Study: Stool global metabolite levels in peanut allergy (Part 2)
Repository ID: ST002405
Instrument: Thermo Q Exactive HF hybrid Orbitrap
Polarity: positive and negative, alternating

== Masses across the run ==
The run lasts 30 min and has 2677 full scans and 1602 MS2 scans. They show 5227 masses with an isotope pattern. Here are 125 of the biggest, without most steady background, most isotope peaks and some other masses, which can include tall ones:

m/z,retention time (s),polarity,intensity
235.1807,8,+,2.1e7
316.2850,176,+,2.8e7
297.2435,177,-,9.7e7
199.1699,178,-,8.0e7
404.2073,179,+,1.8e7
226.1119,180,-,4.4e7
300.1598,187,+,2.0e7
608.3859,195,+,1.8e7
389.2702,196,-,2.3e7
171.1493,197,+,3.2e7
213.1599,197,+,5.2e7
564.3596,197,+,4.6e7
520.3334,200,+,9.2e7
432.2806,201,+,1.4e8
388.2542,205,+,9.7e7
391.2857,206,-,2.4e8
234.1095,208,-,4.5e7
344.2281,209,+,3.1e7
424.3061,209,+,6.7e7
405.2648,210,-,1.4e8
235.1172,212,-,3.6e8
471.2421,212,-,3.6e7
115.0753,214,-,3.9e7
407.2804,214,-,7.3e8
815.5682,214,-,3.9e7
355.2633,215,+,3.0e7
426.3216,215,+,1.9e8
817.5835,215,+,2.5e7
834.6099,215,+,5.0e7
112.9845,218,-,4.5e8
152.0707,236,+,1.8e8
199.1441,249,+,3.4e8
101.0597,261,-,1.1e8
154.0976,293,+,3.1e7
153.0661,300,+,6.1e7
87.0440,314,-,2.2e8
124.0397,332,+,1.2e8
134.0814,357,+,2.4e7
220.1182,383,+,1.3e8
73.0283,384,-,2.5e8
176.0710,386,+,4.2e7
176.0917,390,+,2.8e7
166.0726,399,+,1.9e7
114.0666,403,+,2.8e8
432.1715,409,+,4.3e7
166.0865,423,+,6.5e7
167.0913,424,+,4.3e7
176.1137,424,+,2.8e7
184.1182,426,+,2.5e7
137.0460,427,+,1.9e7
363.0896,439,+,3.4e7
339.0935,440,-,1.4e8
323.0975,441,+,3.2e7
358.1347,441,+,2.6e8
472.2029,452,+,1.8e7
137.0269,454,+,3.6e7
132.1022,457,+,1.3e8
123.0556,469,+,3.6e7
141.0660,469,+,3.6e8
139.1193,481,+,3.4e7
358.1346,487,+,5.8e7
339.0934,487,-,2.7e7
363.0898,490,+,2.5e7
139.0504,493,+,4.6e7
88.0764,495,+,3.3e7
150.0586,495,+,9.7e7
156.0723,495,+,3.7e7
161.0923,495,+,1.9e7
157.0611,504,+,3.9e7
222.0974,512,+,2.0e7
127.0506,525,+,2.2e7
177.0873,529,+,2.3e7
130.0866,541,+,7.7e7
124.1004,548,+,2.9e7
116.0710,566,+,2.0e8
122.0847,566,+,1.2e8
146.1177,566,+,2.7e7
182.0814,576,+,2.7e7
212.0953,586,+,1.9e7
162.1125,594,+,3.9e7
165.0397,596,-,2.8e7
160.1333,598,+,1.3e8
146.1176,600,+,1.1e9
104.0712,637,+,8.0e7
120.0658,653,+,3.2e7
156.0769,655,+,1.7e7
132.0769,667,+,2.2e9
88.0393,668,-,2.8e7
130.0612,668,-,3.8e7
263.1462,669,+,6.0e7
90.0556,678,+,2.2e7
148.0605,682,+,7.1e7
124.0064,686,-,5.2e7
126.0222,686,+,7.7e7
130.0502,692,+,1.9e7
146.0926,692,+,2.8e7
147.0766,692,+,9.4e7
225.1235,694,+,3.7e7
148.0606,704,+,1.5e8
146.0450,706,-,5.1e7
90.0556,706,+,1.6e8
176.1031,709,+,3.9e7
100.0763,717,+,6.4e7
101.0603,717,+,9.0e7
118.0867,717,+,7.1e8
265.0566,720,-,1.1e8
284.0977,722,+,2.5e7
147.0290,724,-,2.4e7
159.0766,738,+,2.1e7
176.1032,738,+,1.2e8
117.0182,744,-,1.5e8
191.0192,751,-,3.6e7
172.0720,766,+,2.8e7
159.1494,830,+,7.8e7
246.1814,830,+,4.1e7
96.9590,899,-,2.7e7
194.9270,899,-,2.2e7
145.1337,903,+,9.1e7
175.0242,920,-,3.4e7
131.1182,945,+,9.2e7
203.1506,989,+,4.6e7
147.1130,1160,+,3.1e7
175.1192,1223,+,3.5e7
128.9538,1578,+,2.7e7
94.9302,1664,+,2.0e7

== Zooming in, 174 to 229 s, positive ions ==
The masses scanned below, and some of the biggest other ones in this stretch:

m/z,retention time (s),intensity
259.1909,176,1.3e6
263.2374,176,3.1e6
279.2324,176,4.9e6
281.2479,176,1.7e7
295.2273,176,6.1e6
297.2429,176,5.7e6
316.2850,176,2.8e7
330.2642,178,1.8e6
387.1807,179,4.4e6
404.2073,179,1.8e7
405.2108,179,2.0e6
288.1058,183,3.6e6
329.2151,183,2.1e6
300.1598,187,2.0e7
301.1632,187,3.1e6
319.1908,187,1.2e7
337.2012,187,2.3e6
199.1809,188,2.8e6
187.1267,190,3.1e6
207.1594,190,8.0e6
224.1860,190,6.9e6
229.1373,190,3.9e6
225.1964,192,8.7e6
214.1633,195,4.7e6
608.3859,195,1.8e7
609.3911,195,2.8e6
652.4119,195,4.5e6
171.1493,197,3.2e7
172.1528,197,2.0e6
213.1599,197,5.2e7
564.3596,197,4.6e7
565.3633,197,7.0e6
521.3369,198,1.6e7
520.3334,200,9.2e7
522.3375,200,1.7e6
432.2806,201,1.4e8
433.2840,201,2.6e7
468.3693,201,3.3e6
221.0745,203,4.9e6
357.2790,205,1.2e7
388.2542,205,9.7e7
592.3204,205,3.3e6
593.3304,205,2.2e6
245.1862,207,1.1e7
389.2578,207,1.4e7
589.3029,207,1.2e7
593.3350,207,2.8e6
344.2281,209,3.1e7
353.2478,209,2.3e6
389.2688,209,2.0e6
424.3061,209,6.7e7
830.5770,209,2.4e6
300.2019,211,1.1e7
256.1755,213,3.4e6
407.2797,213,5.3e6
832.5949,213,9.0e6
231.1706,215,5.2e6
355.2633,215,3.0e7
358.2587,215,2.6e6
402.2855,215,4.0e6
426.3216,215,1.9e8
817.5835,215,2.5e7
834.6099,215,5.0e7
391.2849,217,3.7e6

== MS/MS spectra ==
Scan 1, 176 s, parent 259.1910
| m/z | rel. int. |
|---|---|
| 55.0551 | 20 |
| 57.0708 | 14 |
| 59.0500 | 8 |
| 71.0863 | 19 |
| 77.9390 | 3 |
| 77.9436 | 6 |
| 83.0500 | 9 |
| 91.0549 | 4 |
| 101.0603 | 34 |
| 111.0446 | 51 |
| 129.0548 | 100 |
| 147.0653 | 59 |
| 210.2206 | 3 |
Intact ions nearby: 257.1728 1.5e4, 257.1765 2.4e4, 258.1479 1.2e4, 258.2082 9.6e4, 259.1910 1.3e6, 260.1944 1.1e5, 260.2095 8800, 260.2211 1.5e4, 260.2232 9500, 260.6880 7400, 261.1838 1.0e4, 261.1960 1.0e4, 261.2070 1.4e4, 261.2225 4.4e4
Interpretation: [M+H]+ of C14H26O4; probably Mono(2-ethylhexyl) adipate, CCCCC(CC)COC(=O)CCCCC(=O)O or a near isomer. Class: Fatty Acyls.
Peak formulas, by exact mass: 147.0653 C6H11O4+; 129.0548 C6H9O3+; 111.0446 C6H7O2+; 101.0603 C5H9O2+; 83.0500 C5H7O+; 71.0863 C5H11+; 59.0500 C3H7O+; 57.0708 C4H9+; 55.0551 C4H7+
Chance of each structure for C14H26O4 [M+H]+: Mono(2-ethylhexyl) adipate, CCCCC(CC)COC(=O)CCCCC(=O)O: 0.40; Diisobutyl adipate, CC(C)COC(=O)CCCCC(=O)OCC(C)C: 0.04; none of these: 0.56

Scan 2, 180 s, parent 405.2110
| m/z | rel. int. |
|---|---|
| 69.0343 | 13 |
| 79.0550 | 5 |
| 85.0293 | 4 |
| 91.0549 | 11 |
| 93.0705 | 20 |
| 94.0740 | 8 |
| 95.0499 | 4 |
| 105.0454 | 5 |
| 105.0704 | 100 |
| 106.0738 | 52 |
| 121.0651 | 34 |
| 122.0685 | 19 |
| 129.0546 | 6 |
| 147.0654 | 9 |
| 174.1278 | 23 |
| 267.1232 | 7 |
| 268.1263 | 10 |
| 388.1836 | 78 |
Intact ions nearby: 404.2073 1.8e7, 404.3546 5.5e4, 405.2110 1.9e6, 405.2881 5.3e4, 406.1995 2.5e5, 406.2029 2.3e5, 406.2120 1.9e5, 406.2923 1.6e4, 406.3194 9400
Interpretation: The ion is C22H30NO6+. The selected precursor is its M+1 isotope peak.

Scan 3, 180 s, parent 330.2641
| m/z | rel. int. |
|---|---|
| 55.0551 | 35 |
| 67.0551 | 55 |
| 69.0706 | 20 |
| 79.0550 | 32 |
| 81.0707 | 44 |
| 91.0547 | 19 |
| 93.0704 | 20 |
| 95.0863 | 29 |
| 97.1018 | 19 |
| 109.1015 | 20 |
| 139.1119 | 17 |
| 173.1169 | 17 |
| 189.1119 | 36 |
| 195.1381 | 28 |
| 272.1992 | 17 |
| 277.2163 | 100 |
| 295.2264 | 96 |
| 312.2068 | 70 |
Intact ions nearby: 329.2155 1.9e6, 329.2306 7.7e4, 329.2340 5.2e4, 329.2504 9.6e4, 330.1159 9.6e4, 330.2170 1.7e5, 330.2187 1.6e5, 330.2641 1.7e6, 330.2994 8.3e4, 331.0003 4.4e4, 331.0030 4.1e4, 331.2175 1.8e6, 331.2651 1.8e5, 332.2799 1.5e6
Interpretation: Best ion formula, uncertain: C18H36NO4+.
Peak formulas, by exact mass: 277.2163 C18H29O2+; 189.1119 C9H17O4+; 173.1169 C9H17O3+; 139.1119 C9H15O+; 109.1015 C8H13+; 97.1018 C7H13+; 95.0863 C7H11+; 93.0704 C7H9+; 91.0547 C7H7+; 81.0707 C6H9+; 79.0550 C6H7+; 69.0706 C5H9+; 67.0551 C5H7+; 55.0551 C4H7+

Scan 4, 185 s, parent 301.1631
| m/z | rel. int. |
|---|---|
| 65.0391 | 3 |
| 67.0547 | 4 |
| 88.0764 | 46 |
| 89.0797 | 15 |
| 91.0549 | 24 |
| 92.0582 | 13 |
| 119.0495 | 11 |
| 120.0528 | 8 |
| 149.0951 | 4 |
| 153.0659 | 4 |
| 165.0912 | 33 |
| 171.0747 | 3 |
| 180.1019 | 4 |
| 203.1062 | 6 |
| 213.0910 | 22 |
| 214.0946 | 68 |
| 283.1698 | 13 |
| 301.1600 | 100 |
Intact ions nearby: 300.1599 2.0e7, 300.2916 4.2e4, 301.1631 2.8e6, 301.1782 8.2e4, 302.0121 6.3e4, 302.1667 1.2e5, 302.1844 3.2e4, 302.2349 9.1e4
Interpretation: Likely formula C18H21NO3 ([M+H]+, ion C18H22NO3+). The selected precursor is its M+1 isotope peak.

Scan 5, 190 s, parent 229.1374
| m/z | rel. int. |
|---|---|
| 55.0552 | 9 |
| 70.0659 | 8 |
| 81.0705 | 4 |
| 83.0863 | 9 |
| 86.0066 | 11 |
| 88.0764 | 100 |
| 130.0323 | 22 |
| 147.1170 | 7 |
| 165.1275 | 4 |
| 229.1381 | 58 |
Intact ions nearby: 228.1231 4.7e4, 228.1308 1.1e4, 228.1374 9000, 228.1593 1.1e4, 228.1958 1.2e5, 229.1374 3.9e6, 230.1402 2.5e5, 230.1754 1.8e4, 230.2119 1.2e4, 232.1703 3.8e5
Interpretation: [M+H]+ of C11H20N2OS, probably N-cyclohexylmorpholine-4-carbothioamide, S=C(NC1CCCCC1)N1CCOCC1. Class: Oxazinanes.
Peak formulas, by exact mass: 229.1381 C11H21N2OS+ precursor; 165.1275 C11H17O+; 147.1170 C11H15+; 130.0323 C5H8NOS+ from *C(=S)N1CCOCC1; 88.0764 C4H10NO+ from *N1CCOCC1; 86.0066 C3H4NS+; 83.0863 C6H11+ from *C1CCCCC1; 81.0705 C6H9+; 70.0659 C4H8N+; 55.0552 C4H7+
Chance of each structure for C11H20N2OS [M+H]+: N-cyclohexylmorpholine-4-carbothioamide, S=C(NC1CCCCC1)N1CCOCC1: 0.73; none of these: 0.27

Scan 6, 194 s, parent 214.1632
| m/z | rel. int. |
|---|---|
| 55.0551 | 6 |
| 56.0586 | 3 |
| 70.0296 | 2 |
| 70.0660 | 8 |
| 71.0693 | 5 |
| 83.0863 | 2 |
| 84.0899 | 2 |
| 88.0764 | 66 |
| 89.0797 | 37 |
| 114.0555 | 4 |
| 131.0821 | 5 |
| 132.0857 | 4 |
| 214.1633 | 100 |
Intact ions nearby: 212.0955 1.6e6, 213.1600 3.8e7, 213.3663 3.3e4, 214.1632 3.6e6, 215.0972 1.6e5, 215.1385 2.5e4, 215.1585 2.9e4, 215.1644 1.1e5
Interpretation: Likely formula C11H20N2O2 ([M+H]+, ion C11H21N2O2+). Class: Oxazinanes. The selected precursor is its M+1 isotope peak.

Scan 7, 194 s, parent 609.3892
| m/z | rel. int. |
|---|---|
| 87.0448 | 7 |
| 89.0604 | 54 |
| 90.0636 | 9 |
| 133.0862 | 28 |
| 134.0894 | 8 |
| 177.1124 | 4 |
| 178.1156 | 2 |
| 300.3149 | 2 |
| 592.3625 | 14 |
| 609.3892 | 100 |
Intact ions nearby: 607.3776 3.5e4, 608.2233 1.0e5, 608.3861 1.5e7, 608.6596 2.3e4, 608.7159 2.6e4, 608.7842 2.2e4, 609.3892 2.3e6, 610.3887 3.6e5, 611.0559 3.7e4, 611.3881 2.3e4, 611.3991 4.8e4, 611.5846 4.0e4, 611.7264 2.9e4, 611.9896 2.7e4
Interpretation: Best structure, with high confidence: HO-PEG13-OH, OCCOCCOCCOCCOCCOCCOCCOCCOCCOCCOCCOCCOCCO (C26H54O14, [M+NH4]+). Class: Organooxygen compounds. The selected precursor is its M+1 isotope peak.

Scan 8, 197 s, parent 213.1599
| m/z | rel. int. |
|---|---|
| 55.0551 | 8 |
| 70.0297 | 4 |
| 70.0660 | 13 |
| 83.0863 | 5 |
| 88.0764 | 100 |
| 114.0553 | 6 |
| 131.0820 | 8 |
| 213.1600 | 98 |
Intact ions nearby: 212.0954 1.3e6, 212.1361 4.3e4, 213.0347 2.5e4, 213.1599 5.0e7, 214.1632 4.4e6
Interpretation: The ion is C11H21N2O2+. Class: Oxazinanes.
Peak formulas, by exact mass: 213.1600 C11H21N2O2+ precursor; 131.0820 C5H11N2O2+; 114.0553 C5H8NO2+; 88.0764 C4H10NO+; 83.0863 C6H11+; 70.0660 C4H8N+; 55.0551 C4H7+

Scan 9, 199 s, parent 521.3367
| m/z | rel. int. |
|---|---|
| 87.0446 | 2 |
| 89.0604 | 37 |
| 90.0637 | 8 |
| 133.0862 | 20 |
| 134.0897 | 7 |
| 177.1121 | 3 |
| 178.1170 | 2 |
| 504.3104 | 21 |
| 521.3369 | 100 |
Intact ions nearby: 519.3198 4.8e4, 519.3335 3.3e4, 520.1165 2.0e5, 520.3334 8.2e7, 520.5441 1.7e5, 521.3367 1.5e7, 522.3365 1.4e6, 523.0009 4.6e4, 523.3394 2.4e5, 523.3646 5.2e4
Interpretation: [M+NH4]+ of C22H46O12, probably undecaethylene glycol, OCCOCCOCCOCCOCCOCCOCCOCCOCCOCCOCCO. Class: Organooxygen compounds. The selected precursor is its M+1 isotope peak.

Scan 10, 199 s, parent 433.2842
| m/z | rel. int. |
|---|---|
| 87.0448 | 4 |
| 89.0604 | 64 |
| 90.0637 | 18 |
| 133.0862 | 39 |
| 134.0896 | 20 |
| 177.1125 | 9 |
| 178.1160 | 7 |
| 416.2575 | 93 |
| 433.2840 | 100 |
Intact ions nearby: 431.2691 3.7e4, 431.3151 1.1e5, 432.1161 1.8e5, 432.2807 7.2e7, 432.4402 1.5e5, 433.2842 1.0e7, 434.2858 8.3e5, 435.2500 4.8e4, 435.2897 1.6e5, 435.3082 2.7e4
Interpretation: The ion is C18H42NO10+. The selected precursor is its M+1 isotope peak.

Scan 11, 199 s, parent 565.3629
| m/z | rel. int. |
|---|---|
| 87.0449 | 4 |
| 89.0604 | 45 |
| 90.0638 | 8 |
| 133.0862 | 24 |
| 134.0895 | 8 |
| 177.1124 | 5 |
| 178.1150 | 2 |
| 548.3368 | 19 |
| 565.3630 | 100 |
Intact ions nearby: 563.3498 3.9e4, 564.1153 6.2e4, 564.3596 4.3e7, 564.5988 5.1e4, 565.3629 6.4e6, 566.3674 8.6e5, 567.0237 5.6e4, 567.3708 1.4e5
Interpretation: Best structure, with high confidence: dodecaethylene glycol, OCCOCCOCCOCCOCCOCCOCCOCCOCCOCCOCCOCCO (C24H50O13, [M+NH4]+). Class: Organooxygen compounds. The selected precursor is its M+1 isotope peak.

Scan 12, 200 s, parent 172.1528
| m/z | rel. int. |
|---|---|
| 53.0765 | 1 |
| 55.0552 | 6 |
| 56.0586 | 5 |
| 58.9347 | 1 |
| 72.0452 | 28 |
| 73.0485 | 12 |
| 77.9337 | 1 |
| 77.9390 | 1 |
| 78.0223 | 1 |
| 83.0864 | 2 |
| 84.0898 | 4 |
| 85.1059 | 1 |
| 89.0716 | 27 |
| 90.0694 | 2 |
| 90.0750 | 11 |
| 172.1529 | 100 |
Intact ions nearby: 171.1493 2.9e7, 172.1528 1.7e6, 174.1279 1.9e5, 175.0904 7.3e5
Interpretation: Likely formula C9H18N2O ([M+H]+, ion C9H19N2O+). The selected precursor is its M+1 isotope peak.

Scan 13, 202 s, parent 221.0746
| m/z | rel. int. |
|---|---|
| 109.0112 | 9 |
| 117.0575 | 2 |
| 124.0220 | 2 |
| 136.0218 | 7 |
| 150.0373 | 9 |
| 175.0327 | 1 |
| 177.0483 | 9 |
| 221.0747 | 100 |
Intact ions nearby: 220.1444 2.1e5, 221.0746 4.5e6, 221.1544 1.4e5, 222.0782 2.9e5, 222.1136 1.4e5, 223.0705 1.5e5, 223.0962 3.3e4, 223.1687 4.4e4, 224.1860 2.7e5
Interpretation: C11H12N2OS, seen as [M+H]+. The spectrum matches 2-(4-Morpholinyl)benzothiazole, c1ccc2sc(N3CCOCC3)nc2c1 (MSI level 2). Belongs to Benzothiazoles.
Peak formulas, by exact mass: 221.0747 C11H13N2OS+ precursor; 177.0483 C9H9N2S+; 175.0327 C9H7N2S+; 150.0373 C8H8NS+; 136.0218 C7H6NS+ from *c1nc2ccccc2s1; 124.0220 C6H6NS+; 117.0575 C8H7N+•; 109.0112 C6H5S+

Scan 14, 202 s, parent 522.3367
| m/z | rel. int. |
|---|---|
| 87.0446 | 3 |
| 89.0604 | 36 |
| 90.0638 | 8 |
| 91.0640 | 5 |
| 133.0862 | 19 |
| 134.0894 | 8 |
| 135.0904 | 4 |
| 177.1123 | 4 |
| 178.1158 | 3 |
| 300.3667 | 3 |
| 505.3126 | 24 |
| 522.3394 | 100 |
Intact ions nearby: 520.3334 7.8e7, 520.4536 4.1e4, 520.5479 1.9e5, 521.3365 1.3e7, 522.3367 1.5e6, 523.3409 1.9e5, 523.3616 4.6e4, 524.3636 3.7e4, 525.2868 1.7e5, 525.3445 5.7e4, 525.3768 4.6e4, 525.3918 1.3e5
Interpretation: Mass differences fit NH3 to 505.3126. Fragments with one fitting formula: 133.0862 C6H13O3+, 89.0604 C4H9O2+, 87.0446 C4H7O2+. Possible markers: 133.0862 (polyethylene glycol unit), 89.0604 (polyethylene glycol unit). No formula scored well. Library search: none.

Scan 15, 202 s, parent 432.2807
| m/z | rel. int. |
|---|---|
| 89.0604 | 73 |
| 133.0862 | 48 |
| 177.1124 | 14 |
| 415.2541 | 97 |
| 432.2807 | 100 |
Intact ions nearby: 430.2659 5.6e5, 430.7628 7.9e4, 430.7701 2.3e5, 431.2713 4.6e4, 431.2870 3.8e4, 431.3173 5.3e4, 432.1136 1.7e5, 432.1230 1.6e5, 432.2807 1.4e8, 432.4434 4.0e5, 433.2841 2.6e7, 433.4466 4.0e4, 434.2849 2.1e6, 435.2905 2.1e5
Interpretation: [M+NH4]+ of C18H38O10, probably Nonaethylene glycol, OCCOCCOCCOCCOCCOCCOCCOCCOCCO. Class: Organooxygen compounds.
Peak formulas, by exact mass: 432.2807 C18H42NO10+ precursor; 415.2541 C18H39O10+; 177.1124 C8H17O4+ from *CCOCCOCCOCCO; 133.0862 C6H13O3+ from *CCOCCOCCO; 89.0604 C4H9O2+ from *CCOCCO
Chance of each structure for C18H38O10 [M+NH4]+: Nonaethylene glycol, OCCOCCOCCOCCOCCOCCOCCOCCOCCO: 0.86; none of these: 0.14

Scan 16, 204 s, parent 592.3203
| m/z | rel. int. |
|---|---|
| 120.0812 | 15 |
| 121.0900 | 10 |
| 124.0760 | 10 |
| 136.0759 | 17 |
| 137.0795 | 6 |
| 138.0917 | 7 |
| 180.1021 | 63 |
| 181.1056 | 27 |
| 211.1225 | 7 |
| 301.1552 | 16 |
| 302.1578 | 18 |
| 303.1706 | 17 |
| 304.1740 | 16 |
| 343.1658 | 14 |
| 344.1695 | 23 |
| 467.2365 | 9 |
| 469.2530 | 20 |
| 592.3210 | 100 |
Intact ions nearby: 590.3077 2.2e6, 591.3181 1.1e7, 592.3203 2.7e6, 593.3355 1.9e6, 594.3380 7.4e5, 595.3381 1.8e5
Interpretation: Fragments with one fitting formula: 138.0917 C8H12NO+, 136.0759 C8H10NO+, 124.0760 C7H10NO+, 120.0812 C8H10N+. Possible markers: 136.0759 (tyrosine immonium), 120.0812 (phenylalanine immonium). No formula scored well. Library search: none.

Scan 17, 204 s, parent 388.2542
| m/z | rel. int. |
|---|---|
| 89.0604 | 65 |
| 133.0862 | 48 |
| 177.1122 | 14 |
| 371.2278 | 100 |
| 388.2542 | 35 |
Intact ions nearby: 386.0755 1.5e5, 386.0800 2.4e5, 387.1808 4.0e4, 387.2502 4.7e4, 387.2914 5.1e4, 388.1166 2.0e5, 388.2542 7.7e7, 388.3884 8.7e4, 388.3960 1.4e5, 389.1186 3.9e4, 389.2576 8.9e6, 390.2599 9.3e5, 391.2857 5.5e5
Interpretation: Best structure, with high confidence: Octaethylene glycol, OCCOCCOCCOCCOCCOCCOCCOCCO (C16H34O9, [M+NH4]+). Class: Organooxygen compounds.
Peak formulas, by exact mass: 388.2542 C16H38NO9+ precursor; 371.2278 C16H35O9+; 177.1122 C8H17O4+ from *CCOCCOCCOCCO; 133.0862 C6H13O3+ from *CCOCCOCCO; 89.0604 C4H9O2+ from *CCOCCO
Chance of each structure for C16H34O9 [M+NH4]+: Octaethylene glycol, OCCOCCOCCOCCOCCOCCOCCOCCO: 0.92; none of these: 0.08

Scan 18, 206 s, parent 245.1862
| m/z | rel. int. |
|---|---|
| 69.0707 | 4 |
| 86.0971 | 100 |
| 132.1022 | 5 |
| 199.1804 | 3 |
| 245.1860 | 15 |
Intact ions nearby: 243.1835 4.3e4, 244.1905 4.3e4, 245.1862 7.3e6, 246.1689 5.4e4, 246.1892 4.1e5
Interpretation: Likely formula C12H24N2O3 ([M+H]+, ion C12H25N2O3+). Class: Carboxylic acids and derivatives.
Peak formulas, by exact mass: 245.1860 C12H25N2O3+ precursor; 132.1022 C6H14NO2+; 86.0971 C5H12N+; 69.0707 C5H9+
Chance of each structure for C12H24N2O3 [M+H]+: Isoleucylisoleucine, CCC(C)C(N)C(=O)NC(C(=O)O)C(C)CC: 0.06; Leucylleucine, CC(C)CC(N)C(=O)NC(CC(C)C)C(=O)O: 0.05; H-Leu-Ile-OH, CCC(C)C(NC(=O)C(N)CC(C)C)C(=O)O: 0.05; H-Ile-Leu-OH, CCC(C)C(N)C(=O)NC(CC(C)C)C(=O)O: 0.04; none of these: 0.80

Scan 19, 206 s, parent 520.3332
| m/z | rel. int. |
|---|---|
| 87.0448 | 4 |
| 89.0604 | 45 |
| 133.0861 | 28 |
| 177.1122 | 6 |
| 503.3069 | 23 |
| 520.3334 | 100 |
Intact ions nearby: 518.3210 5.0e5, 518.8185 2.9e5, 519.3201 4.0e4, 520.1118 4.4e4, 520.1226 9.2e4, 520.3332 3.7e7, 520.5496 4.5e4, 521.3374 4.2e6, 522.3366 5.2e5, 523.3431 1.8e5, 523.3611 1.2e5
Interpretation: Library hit: undecaethylene glycol; C22H46O12; [M+NH4]+; OCCOCCOCCOCCOCCOCCOCCOCCOCCOCCOCCO. (Organic oxygen compounds > Organooxygen compounds).
Peak formulas, by exact mass: 520.3334 C22H50NO12+ precursor; 503.3069 C22H47O12+; 177.1122 C8H17O4+ from *CCOCCOCCOCCO; 133.0861 C6H13O3+ from *CCOCCOCCO; 89.0604 C4H9O2+ from *CCOCCO; 87.0448 C4H7O2+

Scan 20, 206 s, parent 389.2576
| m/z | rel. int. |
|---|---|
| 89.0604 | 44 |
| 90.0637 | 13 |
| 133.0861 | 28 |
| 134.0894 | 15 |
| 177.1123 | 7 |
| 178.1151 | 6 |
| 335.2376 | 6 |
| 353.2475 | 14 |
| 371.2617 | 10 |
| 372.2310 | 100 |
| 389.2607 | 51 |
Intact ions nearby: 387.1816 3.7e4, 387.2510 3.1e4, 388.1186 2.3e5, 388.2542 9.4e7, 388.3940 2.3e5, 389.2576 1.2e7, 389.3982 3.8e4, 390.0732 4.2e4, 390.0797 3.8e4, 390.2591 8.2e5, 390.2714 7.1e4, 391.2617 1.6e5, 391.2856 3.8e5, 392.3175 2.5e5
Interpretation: The ion is C16H38NO9+. The selected precursor is its M+1 isotope peak.

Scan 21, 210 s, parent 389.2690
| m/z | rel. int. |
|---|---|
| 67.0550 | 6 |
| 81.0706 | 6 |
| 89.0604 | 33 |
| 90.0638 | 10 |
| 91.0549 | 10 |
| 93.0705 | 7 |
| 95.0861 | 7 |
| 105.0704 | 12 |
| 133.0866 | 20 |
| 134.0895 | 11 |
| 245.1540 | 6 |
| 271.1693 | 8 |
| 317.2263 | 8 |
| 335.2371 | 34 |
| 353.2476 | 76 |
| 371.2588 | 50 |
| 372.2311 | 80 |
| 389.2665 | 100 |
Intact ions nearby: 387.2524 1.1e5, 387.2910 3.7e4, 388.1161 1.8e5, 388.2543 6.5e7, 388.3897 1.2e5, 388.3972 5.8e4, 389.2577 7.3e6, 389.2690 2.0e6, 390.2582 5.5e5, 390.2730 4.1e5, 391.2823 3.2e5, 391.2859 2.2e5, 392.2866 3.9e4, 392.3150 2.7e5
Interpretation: Mass differences fit H2O to 371.2588, 2 H2O to 353.2476, 3 H2O to 335.2371. Fragments with one fitting formula: 133.0866 C6H13O3+, 105.0704 C8H9+, 95.0861 C7H11+, 93.0705 C7H9+, 91.0549 C7H7+, 89.0604 C4H9O2+, 81.0706 C6H9+, 67.0550 C5H7+. Possible markers: 133.0866 (polyethylene glycol unit), 89.0604 (polyethylene glycol unit). No formula scored well. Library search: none. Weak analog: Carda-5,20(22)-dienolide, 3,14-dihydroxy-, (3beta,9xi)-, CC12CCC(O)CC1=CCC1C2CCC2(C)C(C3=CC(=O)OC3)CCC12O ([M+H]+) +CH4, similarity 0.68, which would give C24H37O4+. The spectrum may be mixed.

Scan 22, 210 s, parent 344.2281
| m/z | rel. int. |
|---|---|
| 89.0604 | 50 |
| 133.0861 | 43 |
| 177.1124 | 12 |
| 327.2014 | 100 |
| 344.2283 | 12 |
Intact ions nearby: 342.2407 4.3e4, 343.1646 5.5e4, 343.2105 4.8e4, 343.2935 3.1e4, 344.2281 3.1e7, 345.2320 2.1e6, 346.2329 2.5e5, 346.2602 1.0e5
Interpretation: Best structure, with high confidence: heptaethylene glycol, OCCOCCOCCOCCOCCOCCOCCO (C14H30O8, [M+NH4]+). Class: Organooxygen compounds.
Peak formulas, by exact mass: 344.2283 C14H34NO8+ precursor; 327.2014 C14H31O8+; 177.1124 C8H17O4+ from *CCOCCOCCOCCO; 133.0861 C6H13O3+ from *CCOCCOCCO; 89.0604 C4H9O2+ from *CCOCCO
Chance of each structure for C14H30O8 [M+NH4]+: heptaethylene glycol, OCCOCCOCCOCCOCCOCCOCCO: 0.94; none of these: 0.06

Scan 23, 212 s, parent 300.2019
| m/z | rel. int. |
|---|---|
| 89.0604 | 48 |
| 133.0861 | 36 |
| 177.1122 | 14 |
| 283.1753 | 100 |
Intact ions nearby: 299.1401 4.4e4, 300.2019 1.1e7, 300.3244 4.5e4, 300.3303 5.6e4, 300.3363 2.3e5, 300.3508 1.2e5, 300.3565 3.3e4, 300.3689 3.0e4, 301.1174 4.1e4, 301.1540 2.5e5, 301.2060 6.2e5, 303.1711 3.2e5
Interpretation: Best structure, with high confidence: Hexaethylene glycol, OCCOCCOCCOCCOCCOCCO (C12H26O7, [M+NH4]+). Class: Organooxygen compounds.
Peak formulas, by exact mass: 283.1753 C12H27O7+; 133.0861 C6H13O3+ from *CCOCCOCCO; 89.0604 C4H9O2+ from *CCOCCO
Chance of each structure for C12H26O7 [M+NH4]+: Hexaethylene glycol, OCCOCCOCCOCCOCCOCCO: 0.93; none of these: 0.07

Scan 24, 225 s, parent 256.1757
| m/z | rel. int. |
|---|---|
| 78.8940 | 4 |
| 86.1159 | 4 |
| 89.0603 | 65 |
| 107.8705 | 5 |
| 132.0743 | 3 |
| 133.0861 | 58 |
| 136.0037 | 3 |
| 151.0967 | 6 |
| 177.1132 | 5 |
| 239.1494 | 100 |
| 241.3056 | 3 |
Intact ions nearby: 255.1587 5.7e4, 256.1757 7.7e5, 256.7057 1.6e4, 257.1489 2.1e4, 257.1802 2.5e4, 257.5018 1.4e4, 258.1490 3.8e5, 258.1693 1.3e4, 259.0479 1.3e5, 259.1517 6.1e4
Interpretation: Best structure, with high confidence: pentaethylene glycol, OCCOCCOCCOCCOCCO (C10H22O6, [M+NH4]+). Class: Organooxygen compounds.
Peak formulas, by exact mass: 239.1494 C10H23O6+; 177.1132 C8H17O4+ from *CCOCCOCCOCCO; 151.0967 C6H15O4+ from *OCCOCCOCCO; 133.0861 C6H13O3+ from *CCOCCOCCO; 89.0603 C4H9O2+ from *CCOCCO
Chance of each structure for C10H22O6 [M+NH4]+: pentaethylene glycol, OCCOCCOCCOCCOCCO: 0.90; none of these: 0.10

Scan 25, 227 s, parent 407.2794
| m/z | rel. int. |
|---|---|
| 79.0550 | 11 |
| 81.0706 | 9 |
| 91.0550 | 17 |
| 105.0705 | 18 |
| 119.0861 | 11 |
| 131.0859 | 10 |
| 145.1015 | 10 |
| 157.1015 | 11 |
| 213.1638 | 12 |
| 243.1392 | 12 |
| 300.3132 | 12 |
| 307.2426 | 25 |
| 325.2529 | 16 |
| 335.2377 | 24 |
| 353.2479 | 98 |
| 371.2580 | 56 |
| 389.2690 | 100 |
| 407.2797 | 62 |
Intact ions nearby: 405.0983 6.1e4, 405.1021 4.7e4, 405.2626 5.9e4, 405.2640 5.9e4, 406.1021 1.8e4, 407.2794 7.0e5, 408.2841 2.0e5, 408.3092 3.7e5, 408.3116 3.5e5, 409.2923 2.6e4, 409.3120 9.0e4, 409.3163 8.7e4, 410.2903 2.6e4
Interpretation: Level 3: C24H38O5 | [M+H]+ | 3-alpha-7-beta-12-keto or isomer | CC(CCC(=O)O)C1CCC2C3C(O)CC4CC(O)CCC4(C)C3CC(=O)C12C. Class: Lipids and lipid-like molecules / Steroids and steroid derivatives.
Peak formulas, by exact mass: 407.2797 C24H39O5+ precursor; 389.2690 C24H37O4+; 371.2580 C24H35O3+; 353.2479 C24H33O2+; 335.2377 C24H31O+; 325.2529 C23H33O+; 307.2426 C23H31+; 213.1638 C16H21+; 157.1015 C12H13+; 145.1015 C11H13+; 131.0859 C10H11+; 119.0861 C9H11+; 105.0705 C8H9+; 91.0550 C7H7+; 81.0706 C6H9+

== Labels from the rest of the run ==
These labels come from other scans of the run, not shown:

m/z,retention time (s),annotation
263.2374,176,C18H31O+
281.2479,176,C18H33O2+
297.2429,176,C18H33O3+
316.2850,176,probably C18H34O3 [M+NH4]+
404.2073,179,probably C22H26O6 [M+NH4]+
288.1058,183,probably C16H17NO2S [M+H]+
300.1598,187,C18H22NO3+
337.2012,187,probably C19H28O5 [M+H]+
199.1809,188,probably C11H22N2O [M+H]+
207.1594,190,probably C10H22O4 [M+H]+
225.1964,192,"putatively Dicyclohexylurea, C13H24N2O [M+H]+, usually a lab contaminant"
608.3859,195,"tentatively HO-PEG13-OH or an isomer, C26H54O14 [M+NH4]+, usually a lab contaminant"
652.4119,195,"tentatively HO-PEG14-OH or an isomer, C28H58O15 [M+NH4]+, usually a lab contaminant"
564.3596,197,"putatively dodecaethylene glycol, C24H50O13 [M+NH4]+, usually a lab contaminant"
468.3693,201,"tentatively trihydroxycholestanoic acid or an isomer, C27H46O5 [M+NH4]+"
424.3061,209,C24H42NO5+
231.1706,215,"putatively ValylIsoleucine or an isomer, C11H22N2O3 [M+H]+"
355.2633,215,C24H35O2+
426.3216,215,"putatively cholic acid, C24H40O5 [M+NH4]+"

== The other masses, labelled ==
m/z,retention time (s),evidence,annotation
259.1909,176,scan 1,"likely Mono(2-ethylhexyl) adipate or an isomer, C14H26O4 [M+H]+, usually a lab contaminant"
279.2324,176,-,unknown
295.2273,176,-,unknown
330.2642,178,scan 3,tentatively C18H36NO4+
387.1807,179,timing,probably [M+H]+ of the molecule that gives 404.2073 (C22H26O6)
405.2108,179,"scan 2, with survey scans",probably an isotope peak of 404.2073
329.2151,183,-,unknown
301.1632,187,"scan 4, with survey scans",probably an isotope peak of 300.1598
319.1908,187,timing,probably [M+H-H2O]+ of the molecule that gives 337.2012 (C19H28O5)
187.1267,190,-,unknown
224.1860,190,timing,probably [M+NH4]+ of the molecule that gives 207.1594 (C10H22O4)
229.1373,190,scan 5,"likely N-cyclohexylmorpholine-4-carbothioamide, C11H20N2OS [M+H]+, usually a lab contaminant"
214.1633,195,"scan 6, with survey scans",probably an isotope peak of 213.1599
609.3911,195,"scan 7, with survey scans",probably an isotope peak of 608.3859
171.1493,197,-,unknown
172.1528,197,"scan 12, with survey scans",probably an isotope peak of 171.1493
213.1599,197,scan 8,C11H21N2O2+
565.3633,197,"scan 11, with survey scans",probably an isotope peak of 564.3596
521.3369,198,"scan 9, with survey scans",probably an isotope peak of 520.3334
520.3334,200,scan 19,"putatively undecaethylene glycol, C22H46O12 [M+NH4]+, usually a lab contaminant"
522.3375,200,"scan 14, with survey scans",probably an isotope peak of 520.3334
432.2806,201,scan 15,"likely Nonaethylene glycol, C18H38O10 [M+NH4]+, usually a lab contaminant"
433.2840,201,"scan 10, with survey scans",probably an isotope peak of 432.2806
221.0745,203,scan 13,"putatively 2-(4-Morpholinyl)benzothiazole, C11H12N2OS [M+H]+, usually a lab contaminant"
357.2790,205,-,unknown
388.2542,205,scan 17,"Octaethylene glycol, C16H34O9 [M+NH4]+, usually a lab contaminant"
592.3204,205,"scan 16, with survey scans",probably an isotope peak of 591.3181
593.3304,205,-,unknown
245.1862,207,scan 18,probably C12H24N2O3 [M+H]+
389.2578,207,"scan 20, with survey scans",probably an isotope peak of 388.2542
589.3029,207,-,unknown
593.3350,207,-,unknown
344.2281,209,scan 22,"heptaethylene glycol, C14H30O8 [M+NH4]+, usually a lab contaminant"
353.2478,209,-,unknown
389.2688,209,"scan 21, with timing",probably [M+H-H2O]+ of the molecule that gives 424.3061 (C24H38O5)
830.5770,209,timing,probably [2M+NH4]+ of the molecule that gives 424.3061 (C24H38O5)
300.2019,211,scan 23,"Hexaethylene glycol, C12H26O7 [M+NH4]+, usually a lab contaminant"
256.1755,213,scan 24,"pentaethylene glycol, C10H22O6 [M+NH4]+, usually a lab contaminant"
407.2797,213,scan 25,"tentatively 3-alpha-7-beta-12-keto or an isomer, C24H38O5 [M+H]+"
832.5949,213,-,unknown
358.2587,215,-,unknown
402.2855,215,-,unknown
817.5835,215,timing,probably [2M+H]+ of the molecule that gives 426.3216 (putatively cholic acid)
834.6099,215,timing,probably [2M+NH4]+ of the molecule that gives 426.3216 (putatively cholic acid)
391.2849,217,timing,probably [M+H-H2O]+ of the molecule that gives 426.3216 (putatively cholic acid)

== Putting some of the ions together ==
- At 179 s, 2 masses probably come from one molecule, C22H26O6: 404.2073 [M+NH4]+ and 387.1807 [M+H]+.
- At 187 s, 2 masses probably come from one molecule, C19H28O5: 337.2012 [M+H]+ and 319.1908 [M+H-H2O]+.
- At 190 s, 2 masses probably come from one molecule, C10H22O4: 207.1594 [M+H]+ and 224.1860 [M+NH4]+.
- At 209 s, 3 masses probably come from one molecule, C24H38O5: 424.3061 [M+NH4]+, 389.2688 [M+H-H2O]+ and 830.5770 [2M+NH4]+.
- At 215 s, 4 masses probably come from one molecule, putatively cholic acid (C24H40O5): 426.3216 [M+NH4]+, 391.2849 [M+H-H2O]+, 817.5835 [2M+H]+ and 834.6099 [2M+NH4]+.